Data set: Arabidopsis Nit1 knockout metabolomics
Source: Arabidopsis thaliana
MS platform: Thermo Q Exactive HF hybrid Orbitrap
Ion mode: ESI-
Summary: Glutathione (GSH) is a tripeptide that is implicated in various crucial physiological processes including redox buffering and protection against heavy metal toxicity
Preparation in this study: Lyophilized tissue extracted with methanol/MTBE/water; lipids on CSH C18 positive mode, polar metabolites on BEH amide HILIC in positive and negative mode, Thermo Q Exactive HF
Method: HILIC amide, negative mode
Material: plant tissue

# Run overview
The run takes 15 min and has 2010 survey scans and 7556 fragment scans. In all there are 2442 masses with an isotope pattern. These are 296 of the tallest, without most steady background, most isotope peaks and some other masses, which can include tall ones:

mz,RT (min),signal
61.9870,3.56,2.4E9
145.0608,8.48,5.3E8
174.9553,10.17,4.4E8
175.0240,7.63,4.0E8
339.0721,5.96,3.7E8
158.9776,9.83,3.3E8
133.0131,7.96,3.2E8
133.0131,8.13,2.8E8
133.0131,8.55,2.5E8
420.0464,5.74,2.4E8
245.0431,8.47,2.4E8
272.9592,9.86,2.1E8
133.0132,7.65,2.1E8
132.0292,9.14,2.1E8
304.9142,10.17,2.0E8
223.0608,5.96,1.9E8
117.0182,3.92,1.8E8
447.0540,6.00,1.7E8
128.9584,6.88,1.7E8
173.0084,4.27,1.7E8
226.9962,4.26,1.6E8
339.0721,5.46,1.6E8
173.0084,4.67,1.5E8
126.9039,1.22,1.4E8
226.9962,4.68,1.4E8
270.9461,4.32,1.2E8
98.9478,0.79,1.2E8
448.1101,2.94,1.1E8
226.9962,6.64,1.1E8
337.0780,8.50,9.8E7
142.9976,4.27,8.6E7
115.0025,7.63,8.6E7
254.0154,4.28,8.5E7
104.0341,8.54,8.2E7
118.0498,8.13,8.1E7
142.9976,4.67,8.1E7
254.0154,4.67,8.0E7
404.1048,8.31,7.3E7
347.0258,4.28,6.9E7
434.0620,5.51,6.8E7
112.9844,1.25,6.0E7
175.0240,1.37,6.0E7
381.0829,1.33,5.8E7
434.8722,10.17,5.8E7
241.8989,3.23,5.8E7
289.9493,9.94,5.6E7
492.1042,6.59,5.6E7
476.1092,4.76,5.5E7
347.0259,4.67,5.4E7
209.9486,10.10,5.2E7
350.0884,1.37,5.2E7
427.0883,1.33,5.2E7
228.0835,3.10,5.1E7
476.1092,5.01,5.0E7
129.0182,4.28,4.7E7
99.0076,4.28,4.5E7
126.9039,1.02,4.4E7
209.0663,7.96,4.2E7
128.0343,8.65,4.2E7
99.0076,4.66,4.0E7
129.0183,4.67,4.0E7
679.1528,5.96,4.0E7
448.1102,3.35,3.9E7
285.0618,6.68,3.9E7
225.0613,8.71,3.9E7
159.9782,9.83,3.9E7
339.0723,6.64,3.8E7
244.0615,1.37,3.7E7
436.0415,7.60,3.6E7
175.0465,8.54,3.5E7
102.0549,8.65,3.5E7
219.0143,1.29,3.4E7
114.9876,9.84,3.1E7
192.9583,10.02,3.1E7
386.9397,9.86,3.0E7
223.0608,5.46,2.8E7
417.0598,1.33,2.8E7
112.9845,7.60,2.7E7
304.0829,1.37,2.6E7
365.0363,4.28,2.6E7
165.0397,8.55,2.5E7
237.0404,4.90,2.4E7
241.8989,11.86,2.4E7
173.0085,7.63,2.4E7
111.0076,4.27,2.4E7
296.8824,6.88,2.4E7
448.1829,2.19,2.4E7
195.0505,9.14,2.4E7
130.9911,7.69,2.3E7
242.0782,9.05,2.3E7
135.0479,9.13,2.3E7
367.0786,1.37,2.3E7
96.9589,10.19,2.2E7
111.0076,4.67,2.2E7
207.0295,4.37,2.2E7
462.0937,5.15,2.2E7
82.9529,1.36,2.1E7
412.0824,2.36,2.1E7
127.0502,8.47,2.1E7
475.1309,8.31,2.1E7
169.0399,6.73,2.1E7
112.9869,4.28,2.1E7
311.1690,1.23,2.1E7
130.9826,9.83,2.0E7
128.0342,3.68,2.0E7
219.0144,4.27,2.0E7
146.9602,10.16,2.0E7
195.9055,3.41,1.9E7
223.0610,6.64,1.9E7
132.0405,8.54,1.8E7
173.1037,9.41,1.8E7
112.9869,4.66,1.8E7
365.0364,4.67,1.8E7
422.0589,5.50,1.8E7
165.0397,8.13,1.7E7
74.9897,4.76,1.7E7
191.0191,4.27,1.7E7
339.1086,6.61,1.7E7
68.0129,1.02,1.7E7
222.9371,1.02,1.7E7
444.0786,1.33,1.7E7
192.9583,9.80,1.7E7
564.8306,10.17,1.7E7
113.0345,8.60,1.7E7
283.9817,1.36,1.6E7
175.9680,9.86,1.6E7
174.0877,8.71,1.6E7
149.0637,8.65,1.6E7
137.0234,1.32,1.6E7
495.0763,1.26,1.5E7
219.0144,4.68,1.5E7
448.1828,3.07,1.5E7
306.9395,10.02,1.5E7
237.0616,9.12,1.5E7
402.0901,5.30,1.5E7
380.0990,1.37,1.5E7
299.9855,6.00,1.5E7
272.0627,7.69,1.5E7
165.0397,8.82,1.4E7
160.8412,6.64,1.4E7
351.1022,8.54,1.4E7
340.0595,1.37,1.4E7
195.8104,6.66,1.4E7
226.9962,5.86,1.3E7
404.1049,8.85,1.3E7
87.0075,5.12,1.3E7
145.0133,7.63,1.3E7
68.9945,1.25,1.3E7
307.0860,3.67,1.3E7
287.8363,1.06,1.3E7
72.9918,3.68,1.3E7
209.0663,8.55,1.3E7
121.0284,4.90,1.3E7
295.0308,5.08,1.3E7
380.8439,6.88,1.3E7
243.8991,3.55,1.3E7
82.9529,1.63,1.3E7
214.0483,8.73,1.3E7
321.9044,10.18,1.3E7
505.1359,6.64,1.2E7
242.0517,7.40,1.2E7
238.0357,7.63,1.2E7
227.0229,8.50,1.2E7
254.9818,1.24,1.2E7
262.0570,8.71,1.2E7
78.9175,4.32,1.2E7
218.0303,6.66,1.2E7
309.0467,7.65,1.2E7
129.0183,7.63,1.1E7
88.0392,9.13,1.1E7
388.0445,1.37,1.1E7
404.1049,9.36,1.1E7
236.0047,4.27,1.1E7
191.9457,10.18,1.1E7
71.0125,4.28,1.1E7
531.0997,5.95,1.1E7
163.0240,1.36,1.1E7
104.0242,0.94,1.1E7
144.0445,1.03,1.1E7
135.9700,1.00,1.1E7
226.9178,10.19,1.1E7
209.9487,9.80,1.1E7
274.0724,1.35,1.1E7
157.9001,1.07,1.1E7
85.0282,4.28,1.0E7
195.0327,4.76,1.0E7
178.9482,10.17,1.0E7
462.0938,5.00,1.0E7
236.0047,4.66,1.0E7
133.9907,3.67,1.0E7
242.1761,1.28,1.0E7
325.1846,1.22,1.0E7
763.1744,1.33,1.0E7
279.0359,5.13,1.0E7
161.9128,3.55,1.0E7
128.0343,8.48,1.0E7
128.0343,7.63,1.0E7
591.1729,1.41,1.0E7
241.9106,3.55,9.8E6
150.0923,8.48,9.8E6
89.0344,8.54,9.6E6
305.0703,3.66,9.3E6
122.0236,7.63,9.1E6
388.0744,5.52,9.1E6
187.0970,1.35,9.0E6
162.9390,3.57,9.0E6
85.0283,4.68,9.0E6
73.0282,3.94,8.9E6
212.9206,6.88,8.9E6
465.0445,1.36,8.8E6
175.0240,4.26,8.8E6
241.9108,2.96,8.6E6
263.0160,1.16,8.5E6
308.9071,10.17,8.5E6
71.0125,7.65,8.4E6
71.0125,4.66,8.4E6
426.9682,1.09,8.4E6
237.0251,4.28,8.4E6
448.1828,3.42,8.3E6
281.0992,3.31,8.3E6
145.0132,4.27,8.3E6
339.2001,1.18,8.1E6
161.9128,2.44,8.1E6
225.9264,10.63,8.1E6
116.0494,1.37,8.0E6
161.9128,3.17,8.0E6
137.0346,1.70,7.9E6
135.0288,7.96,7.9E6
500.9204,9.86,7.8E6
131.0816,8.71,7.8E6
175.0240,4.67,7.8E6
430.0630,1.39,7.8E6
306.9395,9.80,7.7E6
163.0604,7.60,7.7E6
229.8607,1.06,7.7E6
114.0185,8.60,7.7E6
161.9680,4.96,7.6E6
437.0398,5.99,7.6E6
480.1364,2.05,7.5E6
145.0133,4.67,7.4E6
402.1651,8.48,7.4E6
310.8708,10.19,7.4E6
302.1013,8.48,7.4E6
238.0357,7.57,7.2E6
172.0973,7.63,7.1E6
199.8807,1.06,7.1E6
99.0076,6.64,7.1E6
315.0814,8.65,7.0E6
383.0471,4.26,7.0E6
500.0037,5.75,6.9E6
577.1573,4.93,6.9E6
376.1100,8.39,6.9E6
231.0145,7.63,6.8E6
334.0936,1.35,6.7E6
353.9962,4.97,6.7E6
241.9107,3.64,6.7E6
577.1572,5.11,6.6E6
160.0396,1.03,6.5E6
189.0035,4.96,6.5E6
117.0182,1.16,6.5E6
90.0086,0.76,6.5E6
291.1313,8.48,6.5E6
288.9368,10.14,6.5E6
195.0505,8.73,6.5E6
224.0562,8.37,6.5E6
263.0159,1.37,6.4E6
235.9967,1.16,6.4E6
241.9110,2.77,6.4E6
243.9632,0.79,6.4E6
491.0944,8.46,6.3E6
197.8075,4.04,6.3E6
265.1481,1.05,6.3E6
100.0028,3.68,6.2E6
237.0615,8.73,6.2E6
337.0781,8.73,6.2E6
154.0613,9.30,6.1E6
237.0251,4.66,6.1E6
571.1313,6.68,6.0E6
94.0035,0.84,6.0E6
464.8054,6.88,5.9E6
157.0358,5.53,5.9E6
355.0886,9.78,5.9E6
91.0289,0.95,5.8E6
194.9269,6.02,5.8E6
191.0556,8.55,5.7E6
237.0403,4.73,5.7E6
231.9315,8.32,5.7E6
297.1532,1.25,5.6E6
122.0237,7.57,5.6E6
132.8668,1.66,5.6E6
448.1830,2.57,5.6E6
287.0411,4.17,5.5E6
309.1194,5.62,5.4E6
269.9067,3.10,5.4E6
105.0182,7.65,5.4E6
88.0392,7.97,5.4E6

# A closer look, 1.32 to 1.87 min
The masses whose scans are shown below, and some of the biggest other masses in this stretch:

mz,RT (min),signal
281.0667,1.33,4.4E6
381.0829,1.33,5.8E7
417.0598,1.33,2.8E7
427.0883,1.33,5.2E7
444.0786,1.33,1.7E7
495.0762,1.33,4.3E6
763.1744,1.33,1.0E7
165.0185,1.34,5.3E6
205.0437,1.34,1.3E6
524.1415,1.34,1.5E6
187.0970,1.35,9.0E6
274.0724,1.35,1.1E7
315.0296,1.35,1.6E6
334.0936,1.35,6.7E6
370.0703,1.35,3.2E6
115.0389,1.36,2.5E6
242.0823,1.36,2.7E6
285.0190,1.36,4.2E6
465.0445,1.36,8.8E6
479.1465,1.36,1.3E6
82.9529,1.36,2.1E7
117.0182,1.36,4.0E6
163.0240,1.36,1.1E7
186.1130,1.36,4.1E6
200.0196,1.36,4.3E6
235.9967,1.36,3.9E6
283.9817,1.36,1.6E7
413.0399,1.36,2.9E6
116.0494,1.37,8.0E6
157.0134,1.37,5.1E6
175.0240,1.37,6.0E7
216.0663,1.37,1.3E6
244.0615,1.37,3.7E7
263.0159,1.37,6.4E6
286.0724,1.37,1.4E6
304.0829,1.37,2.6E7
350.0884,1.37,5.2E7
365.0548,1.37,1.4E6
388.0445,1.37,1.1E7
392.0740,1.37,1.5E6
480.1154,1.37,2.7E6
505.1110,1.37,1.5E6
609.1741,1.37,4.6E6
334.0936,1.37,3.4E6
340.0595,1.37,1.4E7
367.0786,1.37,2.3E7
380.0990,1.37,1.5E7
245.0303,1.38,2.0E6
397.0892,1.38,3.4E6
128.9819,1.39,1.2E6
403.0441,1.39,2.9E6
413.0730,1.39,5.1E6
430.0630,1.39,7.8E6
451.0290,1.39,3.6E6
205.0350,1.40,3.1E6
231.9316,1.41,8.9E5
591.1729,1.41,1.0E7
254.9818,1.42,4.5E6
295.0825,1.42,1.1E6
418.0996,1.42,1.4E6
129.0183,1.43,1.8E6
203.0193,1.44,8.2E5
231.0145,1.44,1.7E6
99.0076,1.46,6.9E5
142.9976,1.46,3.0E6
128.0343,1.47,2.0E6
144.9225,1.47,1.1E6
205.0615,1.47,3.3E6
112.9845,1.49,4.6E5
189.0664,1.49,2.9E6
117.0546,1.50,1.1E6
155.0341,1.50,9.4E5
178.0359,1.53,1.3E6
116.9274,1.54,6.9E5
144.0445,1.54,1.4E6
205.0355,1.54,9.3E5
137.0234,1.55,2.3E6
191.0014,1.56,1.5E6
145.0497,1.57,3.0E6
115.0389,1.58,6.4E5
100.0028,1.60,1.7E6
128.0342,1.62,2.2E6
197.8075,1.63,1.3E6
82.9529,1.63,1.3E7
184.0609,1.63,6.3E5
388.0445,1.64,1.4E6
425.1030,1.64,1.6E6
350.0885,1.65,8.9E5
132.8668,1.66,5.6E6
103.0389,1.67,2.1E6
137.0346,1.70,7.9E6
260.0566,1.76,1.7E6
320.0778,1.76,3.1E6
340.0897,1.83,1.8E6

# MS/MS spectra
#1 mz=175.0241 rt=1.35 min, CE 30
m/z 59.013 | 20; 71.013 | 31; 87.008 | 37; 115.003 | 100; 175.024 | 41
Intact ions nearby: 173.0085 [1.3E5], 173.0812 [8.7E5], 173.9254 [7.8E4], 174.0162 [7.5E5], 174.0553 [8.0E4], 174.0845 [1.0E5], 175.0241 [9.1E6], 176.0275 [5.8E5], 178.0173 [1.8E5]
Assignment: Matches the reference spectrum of Ascorbic acid. Formula C6H8O6, ion [M-H]-, structure O1C(=O)C(O)=C(O)C1C(O)CO. The isomer OCC(O)c1oc(O)c(O)c1O fits about as well.
Assigned peaks:
- 175.024 C6H7O6- (precursor)
- 115.003 C4H3O4- (C2H4O2 lost)
- 87.008 C3H3O3- (C3H4O3 lost)
- 71.013 C3H3O2-
- 59.013 C2H3O2-

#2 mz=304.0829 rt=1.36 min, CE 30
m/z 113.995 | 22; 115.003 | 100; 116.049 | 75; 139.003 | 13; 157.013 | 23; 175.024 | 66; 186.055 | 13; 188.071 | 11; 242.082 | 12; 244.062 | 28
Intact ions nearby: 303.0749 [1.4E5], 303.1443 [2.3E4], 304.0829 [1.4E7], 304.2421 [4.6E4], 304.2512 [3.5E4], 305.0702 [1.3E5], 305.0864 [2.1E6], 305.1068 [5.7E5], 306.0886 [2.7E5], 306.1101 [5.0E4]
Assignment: The ion is C15H14NO6-.
Assigned peaks:
- 244.062 C13H10NO4- (C2H4O2 lost)
- 242.082 C14H12NO3- (CH2O3 lost)
- 188.071 C11H10NO2-
- 186.055 C11H8NO2-
- 175.024 C6H7O6-
- 157.013 C6H5O5-
- 116.049 C8H6N-
- 115.003 C4H3O4-

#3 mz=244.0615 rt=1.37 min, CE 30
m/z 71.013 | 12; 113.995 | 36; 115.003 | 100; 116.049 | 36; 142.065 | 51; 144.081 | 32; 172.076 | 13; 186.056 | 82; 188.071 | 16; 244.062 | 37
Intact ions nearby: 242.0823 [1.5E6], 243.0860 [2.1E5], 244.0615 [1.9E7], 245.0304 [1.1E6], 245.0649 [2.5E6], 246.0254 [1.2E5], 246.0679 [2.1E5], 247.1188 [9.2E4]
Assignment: Elutes with scan 2, whose fragments include this mass, so it may be a piece formed before the scan. From this scan alone: The ion is C13H10NO4-.
Assigned peaks:
- 244.062 C13H10NO4- (precursor)
- 188.071 C11H10NO2- (C2O2 lost)
- 186.056 C11H8NO2- (C2H2O2 lost)
- 172.076 C11H10NO- (C2O3 lost)
- 144.081 C10H10N- (C3O4 lost)
- 142.065 C10H8N-
- 116.049 C8H6N-
- 115.003 C4H3O4-
- 71.013 C3H3O2-

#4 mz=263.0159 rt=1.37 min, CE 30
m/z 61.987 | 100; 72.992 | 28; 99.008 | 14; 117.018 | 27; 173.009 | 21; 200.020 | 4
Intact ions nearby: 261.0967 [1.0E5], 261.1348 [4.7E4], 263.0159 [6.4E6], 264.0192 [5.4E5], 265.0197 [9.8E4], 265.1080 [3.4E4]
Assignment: Ion formula probably C7H7N2O9-.
Assigned peaks:
- 173.009 C6H5O6- (CH2N2O3 lost)
- 117.018 C4H5O4-
- 99.008 C4H3O3-
- 72.992 C2HO3-

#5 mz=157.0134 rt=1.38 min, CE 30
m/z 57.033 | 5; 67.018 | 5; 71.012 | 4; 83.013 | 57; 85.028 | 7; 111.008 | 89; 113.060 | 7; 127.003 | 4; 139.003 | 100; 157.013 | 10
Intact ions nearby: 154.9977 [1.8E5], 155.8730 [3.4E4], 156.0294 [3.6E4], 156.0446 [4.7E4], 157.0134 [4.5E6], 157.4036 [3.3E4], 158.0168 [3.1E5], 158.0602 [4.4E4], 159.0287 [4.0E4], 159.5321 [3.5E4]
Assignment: Comes out with scan 2, whose fragments include this mass, so it may be a piece broken off in the ion source. Without that clue: The ion is C6H5O5-.
Assigned peaks:
- 157.013 C6H5O5- (precursor)
- 127.003 C5H3O4- (CH2O lost)
- 111.008 C5H3O3- (CH2O2 lost)
- 85.028 C4H5O2- (C2O3 lost)
- 83.013 C4H3O2- (C2H2O3 lost)
- 71.012 C3H3O2- (C3H2O3 lost)
- 67.018 C4H3O- (C2H2O4 lost)
- 57.033 C3H5O- (C3O4 lost)

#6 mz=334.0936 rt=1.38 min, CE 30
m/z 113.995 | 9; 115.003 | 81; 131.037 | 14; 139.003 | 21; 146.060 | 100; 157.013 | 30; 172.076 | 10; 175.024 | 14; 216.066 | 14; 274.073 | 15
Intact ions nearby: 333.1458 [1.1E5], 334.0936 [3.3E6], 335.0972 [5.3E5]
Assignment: The ion is C16H16NO7-.
Assigned peaks:
- 216.066 C12H10NO3-
- 175.024 C6H7O6-
- 172.076 C11H10NO-
- 157.013 C6H5O5-
- 146.060 C9H8NO-
- 115.003 C4H3O4-

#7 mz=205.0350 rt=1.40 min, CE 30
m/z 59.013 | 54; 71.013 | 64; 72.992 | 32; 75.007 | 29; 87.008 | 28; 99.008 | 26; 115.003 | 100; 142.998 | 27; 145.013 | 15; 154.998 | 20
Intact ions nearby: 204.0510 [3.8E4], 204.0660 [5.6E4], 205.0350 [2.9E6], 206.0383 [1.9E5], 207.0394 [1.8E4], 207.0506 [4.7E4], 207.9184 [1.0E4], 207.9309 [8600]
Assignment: The ion is C7H9O7-.
Assigned peaks:
- 145.013 C5H5O5- (C2H4O2 lost)
- 142.998 C5H3O5- (C2H6O2 lost)
- 115.003 C4H3O4- (C3H6O3 lost)
- 99.008 C4H3O3-
- 87.008 C3H3O3-
- 75.007 C2H3O3-
- 72.992 C2HO3-
- 71.013 C3H3O2-
- 59.013 C2H3O2-

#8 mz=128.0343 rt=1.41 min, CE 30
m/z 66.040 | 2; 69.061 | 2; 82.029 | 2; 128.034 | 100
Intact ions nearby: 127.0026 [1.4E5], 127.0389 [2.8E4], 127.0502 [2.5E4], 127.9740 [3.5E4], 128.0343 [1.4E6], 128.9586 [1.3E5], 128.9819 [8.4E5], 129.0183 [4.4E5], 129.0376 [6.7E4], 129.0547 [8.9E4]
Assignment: Ion formula probably C5H6NO3-.

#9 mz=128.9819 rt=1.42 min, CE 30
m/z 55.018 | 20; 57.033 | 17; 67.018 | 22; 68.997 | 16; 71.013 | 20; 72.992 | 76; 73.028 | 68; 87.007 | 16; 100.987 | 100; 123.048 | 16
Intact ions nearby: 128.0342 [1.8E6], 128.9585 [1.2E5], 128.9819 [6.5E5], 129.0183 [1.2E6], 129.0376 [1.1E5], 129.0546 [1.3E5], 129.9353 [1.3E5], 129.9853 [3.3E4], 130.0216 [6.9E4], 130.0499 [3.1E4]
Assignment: The ion is C4HO5-. The spectrum may be mixed.

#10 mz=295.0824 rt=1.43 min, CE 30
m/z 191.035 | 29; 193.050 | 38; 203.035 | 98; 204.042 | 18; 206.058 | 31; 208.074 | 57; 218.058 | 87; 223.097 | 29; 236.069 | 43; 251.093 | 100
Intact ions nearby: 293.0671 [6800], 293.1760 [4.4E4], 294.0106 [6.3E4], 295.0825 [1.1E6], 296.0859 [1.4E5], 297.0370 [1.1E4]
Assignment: The ion is C14H15O7-.
Assigned peaks:
- 251.093 C13H15O5- (CO2 lost)
- 223.097 C12H15O4- (C2O3 lost)
- 203.035 C11H7O4- (C3H8O3 lost)
- 193.050 C10H9O4-
- 191.035 C10H7O4-

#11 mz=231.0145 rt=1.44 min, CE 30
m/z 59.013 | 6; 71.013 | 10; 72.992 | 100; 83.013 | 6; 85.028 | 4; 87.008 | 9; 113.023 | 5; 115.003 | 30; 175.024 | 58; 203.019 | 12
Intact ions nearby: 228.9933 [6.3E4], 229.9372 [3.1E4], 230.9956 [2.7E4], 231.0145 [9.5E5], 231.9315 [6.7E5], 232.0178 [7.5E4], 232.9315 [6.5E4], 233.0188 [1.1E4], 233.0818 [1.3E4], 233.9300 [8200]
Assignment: The ion is C8H7O8-.
Assigned peaks:
- 203.019 C7H7O7- (CO lost)
- 175.024 C6H7O6- (C2O2 lost)
- 115.003 C4H3O4-
- 113.023 C5H5O3-
- 87.008 C3H3O3-
- 85.028 C4H5O2-
- 83.013 C4H3O2-
- 72.992 C2HO3-
- 71.013 C3H3O2-
- 59.013 C2H3O2-

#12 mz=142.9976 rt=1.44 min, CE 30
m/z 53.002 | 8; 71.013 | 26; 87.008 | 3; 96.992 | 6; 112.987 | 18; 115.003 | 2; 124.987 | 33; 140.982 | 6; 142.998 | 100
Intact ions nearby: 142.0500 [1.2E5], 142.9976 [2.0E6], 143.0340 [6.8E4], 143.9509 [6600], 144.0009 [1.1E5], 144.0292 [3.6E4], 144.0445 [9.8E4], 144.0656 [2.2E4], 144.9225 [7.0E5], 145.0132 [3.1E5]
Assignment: The ion is C5H3O5-.
Assigned peaks:
- 142.998 C5H3O5- (precursor)
- 115.003 C4H3O4- (CO lost)
- 112.987 C4HO4- (CH2O lost)
- 96.992 C4HO3- (CH2O2 lost)
- 87.008 C3H3O3- (C2O2 lost)
- 71.013 C3H3O2- (C2O3 lost)
- 53.002 C3HO- (C2H2O4 lost)

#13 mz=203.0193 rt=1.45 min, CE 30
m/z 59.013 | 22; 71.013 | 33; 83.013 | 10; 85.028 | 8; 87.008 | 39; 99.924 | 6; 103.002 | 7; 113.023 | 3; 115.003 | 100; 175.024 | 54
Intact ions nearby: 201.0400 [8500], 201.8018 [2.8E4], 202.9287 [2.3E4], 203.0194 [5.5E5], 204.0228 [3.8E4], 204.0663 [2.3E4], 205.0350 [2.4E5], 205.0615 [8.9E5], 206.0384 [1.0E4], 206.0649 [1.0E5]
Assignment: Elutes with scan 11, which has this ion among its fragments, so it may be a piece formed before the scan. Without that clue: The ion is C7H7O7-.
Assigned peaks:
- 175.024 C6H7O6- (CO lost)
- 115.003 C4H3O4- (C3H4O3 lost)
- 103.002 C3H3O4-
- 87.008 C3H3O3-
- 85.028 C4H5O2-
- 83.013 C4H3O2-
- 71.013 C3H3O2-
- 59.013 C2H3O2-

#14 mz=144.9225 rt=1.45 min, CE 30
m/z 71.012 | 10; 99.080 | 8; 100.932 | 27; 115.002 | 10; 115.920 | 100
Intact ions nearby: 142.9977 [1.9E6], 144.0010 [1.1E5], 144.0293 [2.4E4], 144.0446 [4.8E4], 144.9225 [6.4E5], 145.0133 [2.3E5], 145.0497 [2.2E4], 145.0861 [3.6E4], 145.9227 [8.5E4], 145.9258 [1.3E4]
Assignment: Likely inorganic or metal-containing ion.

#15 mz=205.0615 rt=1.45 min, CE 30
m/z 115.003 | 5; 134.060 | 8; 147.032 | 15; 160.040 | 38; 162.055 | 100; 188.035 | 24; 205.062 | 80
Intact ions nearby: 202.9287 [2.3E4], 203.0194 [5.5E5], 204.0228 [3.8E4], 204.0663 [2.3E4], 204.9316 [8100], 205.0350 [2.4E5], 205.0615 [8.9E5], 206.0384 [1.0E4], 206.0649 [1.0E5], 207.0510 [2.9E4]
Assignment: Ion C10H9N2O3-, likely [M-H]- of C10H10N2O3; structure open.
Assigned peaks:
- 205.062 C10H9N2O3- (precursor)
- 188.035 C10H6NO3- (NH3 lost)
- 162.055 C9H8NO2- (HNCO lost)
- 160.040 C9H6NO2- (CH3NO lost)
- 134.060 C8H8NO- (C2HNO2 lost)
Candidates for C10H10N2O3 [M-H]-, with the chance of each:
- 0.11 2-[(3R)-2,4-dihydroxy-3H-indol-3-yl]acetamide, NC(=O)CC1C(=O)Nc2cccc(O)c21
- 0.04 2-(4-hydroxy-2-oxo-1,3-dihydroindol-5-yl)acetamide, NC(=O)Cc1ccc2c(c1O)CC(=O)N2
- 0.85 none of these

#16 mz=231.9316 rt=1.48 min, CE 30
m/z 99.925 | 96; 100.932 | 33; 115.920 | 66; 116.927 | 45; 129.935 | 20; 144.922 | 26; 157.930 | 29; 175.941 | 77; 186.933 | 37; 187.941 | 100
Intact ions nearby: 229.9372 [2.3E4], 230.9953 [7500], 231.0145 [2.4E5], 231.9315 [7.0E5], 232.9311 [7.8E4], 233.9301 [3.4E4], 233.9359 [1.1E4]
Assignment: Likely inorganic or metal-containing ion.

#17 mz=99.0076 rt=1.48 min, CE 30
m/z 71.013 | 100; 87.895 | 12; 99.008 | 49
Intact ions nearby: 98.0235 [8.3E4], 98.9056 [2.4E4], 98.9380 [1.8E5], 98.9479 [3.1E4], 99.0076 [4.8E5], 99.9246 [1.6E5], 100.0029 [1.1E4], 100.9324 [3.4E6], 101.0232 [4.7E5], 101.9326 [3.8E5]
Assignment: The ion is C4H3O3-. A better scan would help confirm this.
Assigned peaks:
- 99.008 C4H3O3- (precursor)
- 71.013 C3H3O2- (CO lost)

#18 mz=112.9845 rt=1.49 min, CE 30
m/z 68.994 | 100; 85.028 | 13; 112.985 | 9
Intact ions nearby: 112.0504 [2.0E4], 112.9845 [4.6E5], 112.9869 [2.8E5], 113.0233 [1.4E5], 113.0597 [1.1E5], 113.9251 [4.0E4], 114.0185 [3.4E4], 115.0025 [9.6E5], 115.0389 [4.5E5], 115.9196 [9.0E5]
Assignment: Likely Trifluoroacetic acid, O=C(O)C(F)(F)F (C2HF3O2, [M-H]-). The spectrum may be mixed.
Assigned peaks:
- 112.985 C2F3O2- (precursor)
- 68.994 CF3- (CO2 lost)
Candidates for C2HF3O2 [M-H]-, with the chance of each:
- 0.82 Trifluoroacetic acid, O=C(O)C(F)(F)F
- 0.18 none of these

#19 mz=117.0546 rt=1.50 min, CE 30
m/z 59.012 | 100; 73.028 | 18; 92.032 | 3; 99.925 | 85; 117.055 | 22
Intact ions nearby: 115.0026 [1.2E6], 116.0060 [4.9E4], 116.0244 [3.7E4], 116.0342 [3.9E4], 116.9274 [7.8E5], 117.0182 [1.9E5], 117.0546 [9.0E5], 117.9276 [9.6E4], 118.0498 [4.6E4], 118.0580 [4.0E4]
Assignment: The ion is C5H9O3-.
Assigned peaks:
- 117.055 C5H9O3- (precursor)
- 73.028 C3H5O2- (C2H4O lost)
- 59.012 C2H3O2- (C3H6O lost)

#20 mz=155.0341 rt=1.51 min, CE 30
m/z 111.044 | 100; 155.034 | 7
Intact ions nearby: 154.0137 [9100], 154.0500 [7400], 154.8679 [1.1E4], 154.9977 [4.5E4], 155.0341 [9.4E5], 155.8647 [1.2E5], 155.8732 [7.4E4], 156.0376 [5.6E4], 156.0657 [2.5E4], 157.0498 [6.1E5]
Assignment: The ion is C7H7O4-. This ion alone may not settle the call.
Assigned peaks:
- 155.034 C7H7O4- (precursor)
- 111.044 C6H7O2- (CO2 lost)

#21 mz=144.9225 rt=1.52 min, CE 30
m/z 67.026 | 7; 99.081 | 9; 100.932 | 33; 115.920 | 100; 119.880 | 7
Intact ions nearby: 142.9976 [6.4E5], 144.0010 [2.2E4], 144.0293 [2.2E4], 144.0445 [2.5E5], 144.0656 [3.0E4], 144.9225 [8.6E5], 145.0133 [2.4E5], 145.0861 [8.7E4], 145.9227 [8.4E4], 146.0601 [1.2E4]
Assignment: Likely inorganic or metal-containing ion.

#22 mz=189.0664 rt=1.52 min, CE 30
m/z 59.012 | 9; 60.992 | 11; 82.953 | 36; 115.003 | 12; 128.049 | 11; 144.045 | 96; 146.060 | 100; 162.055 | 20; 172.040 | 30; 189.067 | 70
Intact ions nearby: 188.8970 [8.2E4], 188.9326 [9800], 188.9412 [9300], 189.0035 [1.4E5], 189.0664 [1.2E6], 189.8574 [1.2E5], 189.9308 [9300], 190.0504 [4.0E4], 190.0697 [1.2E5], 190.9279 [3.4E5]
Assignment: Ion C10H9N2O2-, likely [M-H]- of C10H10N2O2; structure open. Likely class: Indoles and derivatives.
Assigned peaks:
- 189.067 C10H9N2O2- (precursor)
- 172.040 C10H6NO2- (NH3 lost)
- 162.055 C9H8NO2- (HCN lost)
- 146.060 C9H8NO- (HNCO lost)
- 144.045 C9H6NO- (CH3NO lost)
- 128.049 C9H6N- (CH3NO2 lost)
- 59.012 C2H3O2-
Candidates for C10H10N2O2 [M-H]-, with the chance of each:
- 0.27 2-(2-hydroxy-1H-indol-3-yl)acetamide, NC(=O)Cc1c(O)[nH]c2ccccc12
- 0.17 2-(4-hydroxy-1H-indol-3-yl)acetamide, NC(=O)Cc1c[nH]c2cccc(O)c12
- 0.04 2-(1-hydroxyindol-3-yl)acetamide, NC(=O)Cc1cn(O)c2ccccc12
- 0.04 2-(5-hydroxy-1H-indol-3-yl)acetamide, NC(=O)Cc1c[nH]c2ccc(O)cc12
- 0.03 NC(=O)Cc1c[nH]c2c(O)cccc12 (in silico)
- 0.45 none of these

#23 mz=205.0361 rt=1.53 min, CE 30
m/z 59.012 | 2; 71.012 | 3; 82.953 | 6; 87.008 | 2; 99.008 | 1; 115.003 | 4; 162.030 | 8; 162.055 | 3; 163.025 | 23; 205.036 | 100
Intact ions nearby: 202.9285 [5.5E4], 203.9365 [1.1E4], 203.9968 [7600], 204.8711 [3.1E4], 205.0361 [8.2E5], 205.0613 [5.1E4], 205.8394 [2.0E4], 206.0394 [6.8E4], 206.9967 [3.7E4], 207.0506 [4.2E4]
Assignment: Losses from the precursor: C2H2O to 163.025, HNCO to 162.030. Ranked ion formulas (unconfirmed): C8H5N4O3-, score 0.72. The first would be C8H6N4O3 as [M-H]-. Assuming C8H5N4O3-: assigned product ions: 162.030 C7H4N3O2-, 99.008 C4H3O3-.

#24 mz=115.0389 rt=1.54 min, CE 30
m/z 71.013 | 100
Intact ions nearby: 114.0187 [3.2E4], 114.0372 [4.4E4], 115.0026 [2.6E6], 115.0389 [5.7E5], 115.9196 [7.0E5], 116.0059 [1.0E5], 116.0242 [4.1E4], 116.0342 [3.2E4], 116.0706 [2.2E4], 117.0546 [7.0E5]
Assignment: Ion formula probably C5H7O3-. The spectrum may be mixed.
Assigned peaks:
- 71.013 C3H3O2- (C2H4O lost)
Candidates for C5H8O3 [M-H]-, with the chance of each:
- 0.27 2-Oxopentanoic acid, CCCC(=O)C(=O)O
- 0.73 none of these

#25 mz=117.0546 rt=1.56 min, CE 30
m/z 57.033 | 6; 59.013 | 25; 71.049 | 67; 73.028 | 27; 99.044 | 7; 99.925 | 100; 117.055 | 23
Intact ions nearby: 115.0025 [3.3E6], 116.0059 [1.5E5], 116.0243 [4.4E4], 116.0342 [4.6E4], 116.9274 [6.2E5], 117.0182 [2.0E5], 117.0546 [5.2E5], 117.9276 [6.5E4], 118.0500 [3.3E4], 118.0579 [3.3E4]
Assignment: The ion is C5H9O3-. The spectrum may be mixed.
Assigned peaks:
- 117.055 C5H9O3- (precursor)
- 99.044 C5H7O2- (H2O lost)
- 73.028 C3H5O2- (C2H4O lost)
- 71.049 C4H7O- (CH2O2 lost)
- 59.013 C2H3O2- (C3H6O lost)
- 57.033 C3H5O- (C2H4O2 lost)

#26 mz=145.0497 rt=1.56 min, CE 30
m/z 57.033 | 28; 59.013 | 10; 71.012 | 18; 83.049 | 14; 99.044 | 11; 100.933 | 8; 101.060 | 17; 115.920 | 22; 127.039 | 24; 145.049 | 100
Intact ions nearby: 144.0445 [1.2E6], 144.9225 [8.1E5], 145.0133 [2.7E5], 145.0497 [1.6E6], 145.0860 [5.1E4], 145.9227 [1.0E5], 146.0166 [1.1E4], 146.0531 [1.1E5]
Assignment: The ion is C6H9O4-.
Assigned peaks:
- 145.049 C6H9O4- (precursor)
- 127.039 C6H7O3- (H2O lost)
- 101.060 C5H9O2- (CO2 lost)
- 99.044 C5H7O2- (CH2O2 lost)
- 83.049 C5H7O- (CH2O3 lost)
- 71.012 C3H3O2- (C3H6O2 lost)
- 59.013 C2H3O2- (C4H6O2 lost)
- 57.033 C3H5O- (C3H4O3 lost)

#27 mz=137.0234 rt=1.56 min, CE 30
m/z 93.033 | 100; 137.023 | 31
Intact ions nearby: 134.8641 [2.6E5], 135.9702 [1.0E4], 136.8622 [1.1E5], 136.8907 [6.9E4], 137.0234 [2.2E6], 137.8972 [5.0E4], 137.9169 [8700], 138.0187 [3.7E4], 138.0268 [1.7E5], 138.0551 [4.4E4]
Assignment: Ion C7H5O3-, likely [M-H]- of C7H6O3; structure open. A better scan would help confirm this.
Assigned peaks:
- 137.023 C7H5O3- (precursor)
- 93.033 C6H5O- (CO2 lost)
Candidates for C7H6O3 [M-H]-, with the chance of each:
- 0.23 Salicylic acid, O=C(O)c1ccccc1O
- 0.12 4-Hydroxybenzoic acid, O=C(O)c1ccc(O)cc1
- 0.07 O=C(O)C1=CC(=CO)C=C1
- 0.07 3-hydroxybenzoic acid, O=C(O)c1cccc(O)c1
- 0.51 none of these

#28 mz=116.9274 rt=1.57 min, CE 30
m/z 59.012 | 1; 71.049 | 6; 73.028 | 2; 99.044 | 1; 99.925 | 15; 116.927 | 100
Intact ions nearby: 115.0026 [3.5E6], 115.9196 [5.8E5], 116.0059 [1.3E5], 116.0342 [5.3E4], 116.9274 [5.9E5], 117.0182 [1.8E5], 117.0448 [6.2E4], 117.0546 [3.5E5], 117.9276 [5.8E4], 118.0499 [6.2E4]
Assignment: Unknown. The spectrum may be mixed.

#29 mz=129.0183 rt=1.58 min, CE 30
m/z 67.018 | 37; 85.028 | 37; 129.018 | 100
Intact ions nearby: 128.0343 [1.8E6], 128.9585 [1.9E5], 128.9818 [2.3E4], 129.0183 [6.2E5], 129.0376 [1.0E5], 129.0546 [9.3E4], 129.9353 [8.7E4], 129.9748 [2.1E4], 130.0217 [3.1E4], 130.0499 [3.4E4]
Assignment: The ion is C5H5O4-. A better scan would help confirm this.
Assigned peaks:
- 129.018 C5H5O4- (precursor)
- 85.028 C4H5O2- (CO2 lost)
- 67.018 C4H3O- (CH2O3 lost)

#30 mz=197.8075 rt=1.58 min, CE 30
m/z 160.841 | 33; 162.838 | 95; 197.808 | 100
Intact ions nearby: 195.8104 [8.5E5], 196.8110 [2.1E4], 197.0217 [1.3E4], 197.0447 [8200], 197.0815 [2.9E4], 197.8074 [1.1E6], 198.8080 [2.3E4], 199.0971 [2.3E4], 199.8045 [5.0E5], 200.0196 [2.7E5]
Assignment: Likely inorganic or metal-containing ion. A better scan would help confirm this.

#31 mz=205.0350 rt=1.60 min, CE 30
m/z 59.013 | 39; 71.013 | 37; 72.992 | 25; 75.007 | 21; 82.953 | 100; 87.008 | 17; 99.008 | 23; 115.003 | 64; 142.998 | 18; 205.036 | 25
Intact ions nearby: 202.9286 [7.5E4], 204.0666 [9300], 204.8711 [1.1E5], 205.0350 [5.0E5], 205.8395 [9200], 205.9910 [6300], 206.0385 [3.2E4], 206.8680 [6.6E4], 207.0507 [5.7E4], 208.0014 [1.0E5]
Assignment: The ion is C7H9O7-.
Assigned peaks:
- 142.998 C5H3O5- (C2H6O2 lost)
- 115.003 C4H3O4- (C3H6O3 lost)
- 99.008 C4H3O3-
- 87.008 C3H3O3-
- 75.007 C2H3O3-
- 72.992 C2HO3-
- 71.013 C3H3O2-
- 59.013 C2H3O2-

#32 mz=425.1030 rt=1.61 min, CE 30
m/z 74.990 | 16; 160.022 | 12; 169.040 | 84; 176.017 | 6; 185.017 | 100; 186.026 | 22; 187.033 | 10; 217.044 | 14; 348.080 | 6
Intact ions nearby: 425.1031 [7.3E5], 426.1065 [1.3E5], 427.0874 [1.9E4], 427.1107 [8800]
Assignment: Ranked ion formulas (unconfirmed): C18H21N2O8S-, score 0.17.

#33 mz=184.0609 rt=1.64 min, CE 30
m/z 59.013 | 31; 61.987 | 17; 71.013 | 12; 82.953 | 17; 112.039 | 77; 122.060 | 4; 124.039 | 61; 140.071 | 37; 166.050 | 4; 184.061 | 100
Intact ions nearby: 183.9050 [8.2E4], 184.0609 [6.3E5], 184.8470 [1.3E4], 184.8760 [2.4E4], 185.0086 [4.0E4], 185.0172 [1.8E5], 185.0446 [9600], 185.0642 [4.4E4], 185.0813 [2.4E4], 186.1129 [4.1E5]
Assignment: The ion is C8H10NO4-.
Assigned peaks:
- 184.061 C8H10NO4- (precursor)
- 166.050 C8H8NO3- (H2O lost)
- 140.071 C7H10NO2- (CO2 lost)
- 124.039 C6H6NO2- (C2H4O2 lost)
- 122.060 C7H8NO- (CH2O3 lost)
- 112.039 C5H6NO2- (C3H4O2 lost)
- 71.013 C3H3O2-
- 59.013 C2H3O2-

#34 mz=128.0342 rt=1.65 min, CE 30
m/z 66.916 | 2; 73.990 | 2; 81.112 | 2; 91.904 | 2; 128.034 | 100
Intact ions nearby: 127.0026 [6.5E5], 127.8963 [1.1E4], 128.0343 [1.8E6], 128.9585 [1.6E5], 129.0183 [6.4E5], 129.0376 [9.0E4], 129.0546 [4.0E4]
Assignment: Ion formula probably C5H6NO3-. A better scan would help confirm this.

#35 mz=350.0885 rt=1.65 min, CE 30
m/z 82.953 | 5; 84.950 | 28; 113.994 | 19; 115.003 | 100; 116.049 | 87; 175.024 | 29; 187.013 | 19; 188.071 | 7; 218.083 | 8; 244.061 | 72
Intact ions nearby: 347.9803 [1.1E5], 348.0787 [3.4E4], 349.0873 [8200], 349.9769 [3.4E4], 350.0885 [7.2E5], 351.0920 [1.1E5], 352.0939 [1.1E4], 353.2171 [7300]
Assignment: Ion formula probably C16H16NO8-.
Assigned peaks:
- 244.061 C13H10NO4-
- 188.071 C11H10NO2-
- 175.024 C6H7O6-
- 116.049 C8H6N-
- 115.003 C4H3O4-

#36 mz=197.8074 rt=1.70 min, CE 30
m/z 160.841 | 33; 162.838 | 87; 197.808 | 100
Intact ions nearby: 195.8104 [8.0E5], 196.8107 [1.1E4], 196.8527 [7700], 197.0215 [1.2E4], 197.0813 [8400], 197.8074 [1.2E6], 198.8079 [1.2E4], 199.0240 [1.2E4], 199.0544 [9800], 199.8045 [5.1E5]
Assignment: Likely inorganic or metal-containing ion. A better scan would help confirm this.

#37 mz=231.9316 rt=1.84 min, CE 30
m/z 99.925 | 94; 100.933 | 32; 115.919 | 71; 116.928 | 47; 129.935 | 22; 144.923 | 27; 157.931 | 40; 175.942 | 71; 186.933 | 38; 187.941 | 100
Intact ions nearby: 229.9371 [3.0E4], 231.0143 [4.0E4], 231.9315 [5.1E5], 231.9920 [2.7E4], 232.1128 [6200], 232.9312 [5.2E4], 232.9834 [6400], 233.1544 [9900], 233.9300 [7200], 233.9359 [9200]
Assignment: Likely inorganic or metal-containing ion.

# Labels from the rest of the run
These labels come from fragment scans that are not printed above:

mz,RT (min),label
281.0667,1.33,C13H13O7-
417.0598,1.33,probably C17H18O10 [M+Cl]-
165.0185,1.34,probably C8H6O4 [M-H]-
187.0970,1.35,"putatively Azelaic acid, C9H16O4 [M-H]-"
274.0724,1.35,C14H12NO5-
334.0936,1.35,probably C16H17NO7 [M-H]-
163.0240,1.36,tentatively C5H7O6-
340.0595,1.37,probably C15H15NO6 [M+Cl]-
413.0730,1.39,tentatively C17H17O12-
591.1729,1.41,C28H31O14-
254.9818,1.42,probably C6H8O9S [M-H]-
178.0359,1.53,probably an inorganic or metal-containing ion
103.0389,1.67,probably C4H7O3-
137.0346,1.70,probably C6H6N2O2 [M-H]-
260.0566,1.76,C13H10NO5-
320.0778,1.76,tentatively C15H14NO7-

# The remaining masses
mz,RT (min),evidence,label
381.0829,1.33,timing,probably [M-H]- of the molecule that gives 417.0598 (C17H18O10)
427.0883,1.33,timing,probably [M+HCOO]- of the molecule that gives 417.0598 (C17H18O10)
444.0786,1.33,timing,probably [M+NO3]- of the molecule that gives 417.0598 (C17H18O10)
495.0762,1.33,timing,probably [M+CF3COO]- of the molecule that gives 417.0598 (C17H18O10)
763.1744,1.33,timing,probably [2M-H]- of the molecule that gives 417.0598 (C17H18O10)
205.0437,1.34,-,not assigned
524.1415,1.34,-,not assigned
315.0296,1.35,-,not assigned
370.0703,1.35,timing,probably [M+Cl]- of the molecule that gives 334.0936 (C16H17NO7)
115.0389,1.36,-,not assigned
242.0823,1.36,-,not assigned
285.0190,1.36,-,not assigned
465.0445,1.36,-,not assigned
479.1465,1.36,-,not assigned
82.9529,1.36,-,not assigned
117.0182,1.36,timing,probably an in-source fragment of the molecule that gives 263.0159 (tentatively C7H7N2O9-)
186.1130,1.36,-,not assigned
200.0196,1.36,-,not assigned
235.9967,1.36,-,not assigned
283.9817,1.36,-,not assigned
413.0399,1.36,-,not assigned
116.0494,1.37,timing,probably an in-source fragment of the molecule that gives 244.0615 (C13H10NO4-)
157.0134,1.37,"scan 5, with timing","C6H5O5-, probably an in-source fragment of the molecule that gives 334.0936 (C16H17NO7)"
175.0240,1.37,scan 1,"putatively Ascorbic acid or an isomer, C6H8O6 [M-H]-"
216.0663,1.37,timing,probably an in-source fragment of the molecule that gives 334.0936 (C16H17NO7)
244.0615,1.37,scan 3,C13H10NO4-
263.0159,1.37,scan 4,tentatively C7H7N2O9-
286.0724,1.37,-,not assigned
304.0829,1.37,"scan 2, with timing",probably [M-H]- of the molecule that gives 340.0595 (C15H15NO6)
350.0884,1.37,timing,probably [M+HCOO]- of the molecule that gives 340.0595 (C15H15NO6)
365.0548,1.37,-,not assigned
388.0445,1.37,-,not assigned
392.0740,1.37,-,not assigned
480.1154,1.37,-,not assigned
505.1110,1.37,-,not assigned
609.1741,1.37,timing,probably [2M-H]- of the molecule that gives 340.0595 (C15H15NO6)
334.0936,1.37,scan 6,"C16H16NO7-, which with 380.0990, 397.0892, 157.0134 and 216.0663 fits [M-H]- of C16H17NO7"
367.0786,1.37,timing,probably [M+NO3]- of the molecule that gives 340.0595 (C15H15NO6)
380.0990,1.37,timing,probably [M+HCOO]- of the molecule that gives 334.0936 (C16H17NO7)
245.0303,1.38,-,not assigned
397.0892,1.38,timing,probably [M+NO3]- of the molecule that gives 334.0936 (C16H17NO7)
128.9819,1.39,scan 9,probably C4HO5- (the spectrum may be mixed)
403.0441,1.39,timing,probably [M+Cl]- of the molecule that gives 413.0730 (tentatively C16H16O10)
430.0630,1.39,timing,probably [M+NO3]- of the molecule that gives 413.0730 (tentatively C16H16O10)
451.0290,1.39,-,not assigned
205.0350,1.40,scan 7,C7H9O7-
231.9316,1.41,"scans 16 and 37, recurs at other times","probably an inorganic or metal-containing ion (perhaps background, or a peak's tail)"
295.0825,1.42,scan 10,C14H15O7-
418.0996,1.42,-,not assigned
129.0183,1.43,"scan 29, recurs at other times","probably C5H5O4- (perhaps background, or a peak's tail)"
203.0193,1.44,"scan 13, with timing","C7H7O7-, probably an in-source fragment of the molecule that gives 231.0145 (C8H7O8-)"
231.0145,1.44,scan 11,C8H7O8-
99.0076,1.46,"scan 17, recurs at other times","probably C4H3O3- (perhaps background, or a peak's tail)"
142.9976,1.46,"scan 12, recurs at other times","C5H3O5- (perhaps background, or a peak's tail)"
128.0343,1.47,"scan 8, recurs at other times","tentatively C5H6NO3- (perhaps background, or a peak's tail)"
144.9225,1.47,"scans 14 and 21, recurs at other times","probably an inorganic or metal-containing ion (perhaps background, or a peak's tail)"
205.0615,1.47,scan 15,probably C10H10N2O3 [M-H]-
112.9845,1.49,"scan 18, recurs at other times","likely Trifluoroacetic acid, C2HF3O2 [M-H]- (the spectrum may be mixed), usually a lab contaminant (perhaps background, or a peak's tail)"
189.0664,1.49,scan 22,probably C10H10N2O2 [M-H]-
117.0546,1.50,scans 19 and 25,C5H9O3-
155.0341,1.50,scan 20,probably C7H7O4-
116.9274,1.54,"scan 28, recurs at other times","not assigned (perhaps background, or a peak's tail)"
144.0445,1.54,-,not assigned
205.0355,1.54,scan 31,C7H9O7-
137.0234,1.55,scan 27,probably C7H6O3 [M-H]-
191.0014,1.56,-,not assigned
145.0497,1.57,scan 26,C6H9O4-
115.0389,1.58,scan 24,tentatively C5H7O3- (the spectrum may be mixed)
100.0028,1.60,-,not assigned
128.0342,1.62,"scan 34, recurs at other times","tentatively C5H6NO3- (perhaps background, or a peak's tail)"
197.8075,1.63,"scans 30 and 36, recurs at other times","probably an inorganic or metal-containing ion (perhaps background, or a peak's tail)"
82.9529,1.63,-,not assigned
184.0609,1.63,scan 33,C8H10NO4-
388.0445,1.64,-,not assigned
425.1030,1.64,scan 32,not assigned
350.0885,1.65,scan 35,tentatively C16H16NO8-
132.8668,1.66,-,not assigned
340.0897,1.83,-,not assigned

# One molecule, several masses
- At 1.33 min, 6 masses probably come from one molecule, C17H18O10: 417.0598 [M+Cl]-, 381.0829 [M-H]-, 427.0883 [M+HCOO]-, 444.0786 [M+NO3]-, 495.0762 [M+CF3COO]- and 763.1744 [2M-H]-.
- At 1.35 min, 2 masses probably come from one molecule, C16H17NO7: 334.0936 [M-H]- and 370.0703 [M+Cl]-.
- At 1.37 min, 5 masses probably come from one molecule, C15H15NO6: 340.0595 [M+Cl]-, 304.0829 [M-H]-, 350.0884 [M+HCOO]-, 367.0786 [M+NO3]- and 609.1741 [2M-H]-.
- At 1.37 min, 5 masses probably come from one molecule, C16H17NO7: 334.0936 [M-H]-, 380.0990 [M+HCOO]-, 397.0892 [M+NO3]-, 157.0134 fragment and 216.0663 fragment.
- At 1.39 min, 3 masses probably come from one molecule, C16H16O10: 413.0730 [M+HCOO]-, 403.0441 [M+Cl]- and 430.0630 [M+NO3]-.